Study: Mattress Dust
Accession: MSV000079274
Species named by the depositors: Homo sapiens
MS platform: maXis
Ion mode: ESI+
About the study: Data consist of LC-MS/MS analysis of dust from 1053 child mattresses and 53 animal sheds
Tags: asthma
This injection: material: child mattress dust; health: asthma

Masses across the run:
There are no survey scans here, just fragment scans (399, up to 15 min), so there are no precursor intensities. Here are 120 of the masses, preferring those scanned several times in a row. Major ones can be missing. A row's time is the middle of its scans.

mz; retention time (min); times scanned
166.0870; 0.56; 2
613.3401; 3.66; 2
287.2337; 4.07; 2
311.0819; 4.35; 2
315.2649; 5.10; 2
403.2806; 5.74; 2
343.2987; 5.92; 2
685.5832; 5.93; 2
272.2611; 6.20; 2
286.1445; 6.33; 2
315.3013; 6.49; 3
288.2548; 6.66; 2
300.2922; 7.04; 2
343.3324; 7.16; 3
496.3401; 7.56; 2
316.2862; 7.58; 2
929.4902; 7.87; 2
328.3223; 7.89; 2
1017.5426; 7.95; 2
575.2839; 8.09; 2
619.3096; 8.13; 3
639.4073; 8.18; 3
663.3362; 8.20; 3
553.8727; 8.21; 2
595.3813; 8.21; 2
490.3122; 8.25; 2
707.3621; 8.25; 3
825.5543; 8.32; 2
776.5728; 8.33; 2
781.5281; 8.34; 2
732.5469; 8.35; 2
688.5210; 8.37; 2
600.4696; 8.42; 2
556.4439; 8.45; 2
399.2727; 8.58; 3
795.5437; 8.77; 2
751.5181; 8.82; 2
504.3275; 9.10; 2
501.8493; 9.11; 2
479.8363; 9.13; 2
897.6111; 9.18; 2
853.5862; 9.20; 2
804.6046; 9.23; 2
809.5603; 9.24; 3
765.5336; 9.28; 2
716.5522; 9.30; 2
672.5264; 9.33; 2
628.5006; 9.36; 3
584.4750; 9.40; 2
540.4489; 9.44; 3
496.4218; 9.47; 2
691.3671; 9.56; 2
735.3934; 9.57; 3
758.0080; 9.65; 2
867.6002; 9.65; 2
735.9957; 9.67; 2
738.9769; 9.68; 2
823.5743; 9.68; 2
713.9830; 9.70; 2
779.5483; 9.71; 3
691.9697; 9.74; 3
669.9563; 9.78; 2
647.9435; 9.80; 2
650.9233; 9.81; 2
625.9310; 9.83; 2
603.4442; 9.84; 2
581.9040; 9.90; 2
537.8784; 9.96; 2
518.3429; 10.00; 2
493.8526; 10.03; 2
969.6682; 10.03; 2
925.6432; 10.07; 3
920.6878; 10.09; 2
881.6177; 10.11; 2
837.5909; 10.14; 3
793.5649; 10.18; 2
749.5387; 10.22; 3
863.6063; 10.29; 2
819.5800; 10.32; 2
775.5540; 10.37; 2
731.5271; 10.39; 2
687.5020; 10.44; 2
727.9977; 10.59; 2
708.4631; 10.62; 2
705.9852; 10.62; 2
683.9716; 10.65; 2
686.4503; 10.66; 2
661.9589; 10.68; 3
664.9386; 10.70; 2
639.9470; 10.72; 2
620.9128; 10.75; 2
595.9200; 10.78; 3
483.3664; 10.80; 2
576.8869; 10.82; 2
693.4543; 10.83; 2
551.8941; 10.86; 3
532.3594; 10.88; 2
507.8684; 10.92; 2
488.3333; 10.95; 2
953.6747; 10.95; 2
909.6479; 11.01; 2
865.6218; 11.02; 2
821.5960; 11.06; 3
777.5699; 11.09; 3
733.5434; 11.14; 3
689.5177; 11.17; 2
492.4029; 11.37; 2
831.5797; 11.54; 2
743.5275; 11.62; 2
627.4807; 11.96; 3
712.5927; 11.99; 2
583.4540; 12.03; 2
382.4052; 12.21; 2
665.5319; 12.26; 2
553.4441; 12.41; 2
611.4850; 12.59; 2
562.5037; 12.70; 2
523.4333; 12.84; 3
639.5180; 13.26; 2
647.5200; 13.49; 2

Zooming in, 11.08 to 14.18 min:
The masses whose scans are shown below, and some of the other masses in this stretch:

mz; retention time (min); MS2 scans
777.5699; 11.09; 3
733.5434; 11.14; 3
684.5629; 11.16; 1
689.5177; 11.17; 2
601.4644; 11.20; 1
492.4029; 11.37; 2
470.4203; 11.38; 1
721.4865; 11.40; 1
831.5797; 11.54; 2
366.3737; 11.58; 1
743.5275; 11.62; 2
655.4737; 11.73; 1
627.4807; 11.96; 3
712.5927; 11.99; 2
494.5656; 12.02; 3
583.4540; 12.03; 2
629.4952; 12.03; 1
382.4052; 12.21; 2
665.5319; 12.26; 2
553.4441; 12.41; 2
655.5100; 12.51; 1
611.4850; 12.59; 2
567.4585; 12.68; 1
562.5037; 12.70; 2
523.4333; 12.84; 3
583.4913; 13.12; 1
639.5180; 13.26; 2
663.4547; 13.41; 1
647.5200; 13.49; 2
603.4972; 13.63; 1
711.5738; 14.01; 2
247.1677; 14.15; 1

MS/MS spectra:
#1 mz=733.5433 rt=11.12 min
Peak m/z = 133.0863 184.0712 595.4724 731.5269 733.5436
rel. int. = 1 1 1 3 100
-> Tentative composition C38H78NaO11+. A better scan would help confirm this.

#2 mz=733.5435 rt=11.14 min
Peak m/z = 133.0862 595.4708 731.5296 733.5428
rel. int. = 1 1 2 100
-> Tentative composition C38H78NaO11+. A better scan would help confirm this.

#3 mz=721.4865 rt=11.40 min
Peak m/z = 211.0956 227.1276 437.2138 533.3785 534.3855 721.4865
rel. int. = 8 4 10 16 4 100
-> Tentative composition C39H70NaO10+.
Peak formulas, by exact mass:
  m/z 437.2138 C21H34NaO8+
  m/z 721.4865 C39H70NaO10+ precursor

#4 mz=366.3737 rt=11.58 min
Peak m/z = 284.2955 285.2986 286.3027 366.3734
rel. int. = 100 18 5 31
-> [M+H]+ of C24H47NO; a weak lead is N-cyclohexyloctadecanamide, CCCCCCCCCCCCCCCCCC(=O)NC1CCCCC1 or something close to it. Confidence 0.66.
Peak formulas, by exact mass:
  m/z 284.2955 C18H38NO+ (loss of C6H10)
  m/z 366.3734 C24H48NO+ precursor

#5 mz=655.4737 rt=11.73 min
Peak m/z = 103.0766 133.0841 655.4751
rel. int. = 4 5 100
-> Tentative composition C37H67O9+.
Peak formulas, by exact mass:
  m/z 103.0766 C5H11O2+
  m/z 655.4751 C37H67O9+ precursor

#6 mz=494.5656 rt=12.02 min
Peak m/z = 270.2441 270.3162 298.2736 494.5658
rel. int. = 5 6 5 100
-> Composition C34H72N+; not identified further.

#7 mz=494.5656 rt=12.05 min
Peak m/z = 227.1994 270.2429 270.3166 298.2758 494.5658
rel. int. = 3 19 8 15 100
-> Tentative composition C34H72N+.

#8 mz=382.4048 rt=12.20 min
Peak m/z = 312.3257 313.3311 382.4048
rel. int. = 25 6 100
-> [M+H]+ of C25H51NO; probably amylamine-C20:0, CCCCCCCCCCCCCCCCCCCC(=O)NCCCCC or a near isomer. Confidence 0.84.
Structure candidates for C25H51NO [M+H]+, most likely first:
  amylamine-C20:0, CCCCCCCCCCCCCCCCCCCC(=O)NCCCCC 0.23
  CCCCCCCCCCCCCCCCCCCC(=O)NCC(C)CC (in silico) 0.05
  CCCCCCCCCCCCCCCCCCCC(=O)NCCC(C)C (in silico) 0.03
  something else 0.69
Peak formulas, by exact mass:
  m/z 312.3257 C20H42NO+ (loss of C5H10)
  m/z 382.4048 C25H52NO+ precursor

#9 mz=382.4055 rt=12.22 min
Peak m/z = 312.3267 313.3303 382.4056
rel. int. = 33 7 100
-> [M+H]+ of C25H51NO; probably amylamine-C20:0, CCCCCCCCCCCCCCCCCCCC(=O)NCCCCC or a near isomer. Confidence 0.84. Class: Fatty Acyls.
Structure candidates for C25H51NO [M+H]+, most likely first:
  amylamine-C20:0, CCCCCCCCCCCCCCCCCCCC(=O)NCCCCC 0.23
  CCCCCCCCCCCCCCCCCCCC(=O)NCC(C)CC (in silico) 0.05
  CCCCCCCCCCCCCCCCCCCC(=O)NCCC(C)C (in silico) 0.03
  something else 0.69
Peak formulas, by exact mass:
  m/z 312.3267 C20H42NO+ (loss of C5H10)
  m/z 382.4056 C25H52NO+ precursor

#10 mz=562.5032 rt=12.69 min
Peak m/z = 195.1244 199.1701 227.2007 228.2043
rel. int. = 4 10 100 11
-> [M+NH4]+ of C32H64O6; probably 2-[2-[2-(2-dodecoxyethoxy)ethoxy]ethoxy]ethyl dodecanoate, CCCCCCCCCCCCOCCOCCOCCOCCOC(=O)CCCCCCCCCCC or a near isomer. Confidence 0.79.
Peak formulas, by exact mass:
  m/z 199.1701 C12H23O2+
  m/z 227.2007 C14H27O2+

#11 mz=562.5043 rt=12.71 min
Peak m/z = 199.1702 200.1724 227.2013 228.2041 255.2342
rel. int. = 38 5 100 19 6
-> [M+NH4]+ of C32H64O6; probably 2-[2-[2-(2-dodecoxyethoxy)ethoxy]ethoxy]ethyl dodecanoate, CCCCCCCCCCCCOCCOCCOCCOCCOC(=O)CCCCCCCCCCC or a near isomer. Confidence 0.79.
Peak formulas, by exact mass:
  m/z 199.1702 C12H23O2+
  m/z 227.2013 C14H27O2+
  m/z 255.2342 C16H31O2+

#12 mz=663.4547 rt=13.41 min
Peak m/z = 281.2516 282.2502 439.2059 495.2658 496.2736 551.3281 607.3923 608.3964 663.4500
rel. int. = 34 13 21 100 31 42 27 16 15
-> Likely Tris(2,4-di-tert-butylphenyl)phosphate, CC(C)(C)c1ccc(OP(=O)(Oc2ccc(C(C)(C)C)cc2C(C)(C)C)Oc2ccc(C(C)(C)C)cc2C(C)(C)C)c(C(C)(C)C)c1 (C42H63O4P, [M+H]+). Confidence 0.81. Class: Organic phosphoric acids and derivatives.
Structure candidates for C42H63O4P [M+H]+, most likely first:
  Tris(2,4-di-tert-butylphenyl)phosphate, CC(C)(C)c1ccc(OP(=O)(Oc2ccc(C(C)(C)C)cc2C(C)(C)C)Oc2ccc(C(C)(C)C)cc2C(C)(C)C)c(C(C)(C)C)c1 0.81
  something else 0.19
Peak formulas, by exact mass:
  m/z 439.2059 C26H32O4P+
  m/z 495.2658 C30H40O4P+
  m/z 551.3281 C34H48O4P+
  m/z 607.3923 C38H56O4P+ (loss of C4H8)
  m/z 663.4500 C42H64O4P+ precursor

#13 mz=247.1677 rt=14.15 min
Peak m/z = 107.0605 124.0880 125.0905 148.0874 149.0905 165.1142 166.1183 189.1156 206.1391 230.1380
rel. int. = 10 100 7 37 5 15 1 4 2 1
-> Tentative composition C12H19N6+. Confidence 0.74.
Peak formulas, by exact mass:
  m/z 107.0605 C6H7N2+
  m/z 124.0880 C6H10N3+
  m/z 148.0874 C8H10N3+ (loss of C4H9N3)
  m/z 165.1142 C8H13N4+ (loss of C4H6N2)

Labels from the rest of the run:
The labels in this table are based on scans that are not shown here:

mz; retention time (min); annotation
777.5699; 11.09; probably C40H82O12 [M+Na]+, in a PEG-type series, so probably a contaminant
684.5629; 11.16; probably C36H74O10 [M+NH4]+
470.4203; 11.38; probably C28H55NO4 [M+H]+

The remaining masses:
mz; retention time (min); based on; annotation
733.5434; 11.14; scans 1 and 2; tentatively C38H78NaO11+, in a PEG-type series, so probably a contaminant
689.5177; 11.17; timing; probably [M+Na]+ of the molecule that gives 684.5629 (C36H74O10)
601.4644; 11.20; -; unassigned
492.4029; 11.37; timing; probably [M+Na]+ of the molecule that gives 470.4203 (C28H55NO4)
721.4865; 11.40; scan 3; tentatively C39H70NaO10+
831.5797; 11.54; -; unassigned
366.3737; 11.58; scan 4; tentatively N-cyclohexyloctadecanamide or an isomer, C24H47NO [M+H]+, usually a lab contaminant
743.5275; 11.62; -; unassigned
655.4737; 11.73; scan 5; tentatively C37H67O9+
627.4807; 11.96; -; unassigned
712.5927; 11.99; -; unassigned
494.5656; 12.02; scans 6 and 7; probably C34H72N+
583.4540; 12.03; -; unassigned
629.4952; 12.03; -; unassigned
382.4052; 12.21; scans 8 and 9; likely amylamine-C20:0 or an isomer, C25H51NO [M+H]+
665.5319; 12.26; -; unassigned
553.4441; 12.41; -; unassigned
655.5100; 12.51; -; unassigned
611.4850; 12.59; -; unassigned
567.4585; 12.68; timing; probably [M+Na]+ of the molecule that gives 562.5037 (C32H64O6), usually a lab contaminant
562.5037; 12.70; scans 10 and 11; likely 2-[2-[2-(2-dodecoxyethoxy)ethoxy]ethoxy]ethyl dodecanoate or an isomer, C32H64O6 [M+NH4]+, usually a lab contaminant
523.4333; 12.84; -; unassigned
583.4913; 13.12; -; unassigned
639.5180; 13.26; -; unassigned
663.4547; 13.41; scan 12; likely Tris(2,4-di-tert-butylphenyl)phosphate, C42H63O4P [M+H]+, usually a lab contaminant
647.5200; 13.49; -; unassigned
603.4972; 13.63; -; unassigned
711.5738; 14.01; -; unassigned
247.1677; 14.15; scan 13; tentatively C12H19N6+

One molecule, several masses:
- At 11.16 min, 2 masses probably come from one molecule, C36H74O10: 684.5629 [M+NH4]+ and 689.5177 [M+Na]+.
- At 11.38 min, 2 masses probably come from one molecule, C28H55NO4: 470.4203 [M+H]+ and 492.4029 [M+Na]+.
- At 12.70 min, 2 masses probably come from one molecule, likely 2-[2-[2-(2-dodecoxyethoxy)ethoxy]ethoxy]ethyl dodecanoate or an isomer (C32H64O6), usually a lab contaminant: 562.5037 [M+NH4]+ and 567.4585 [M+Na]+.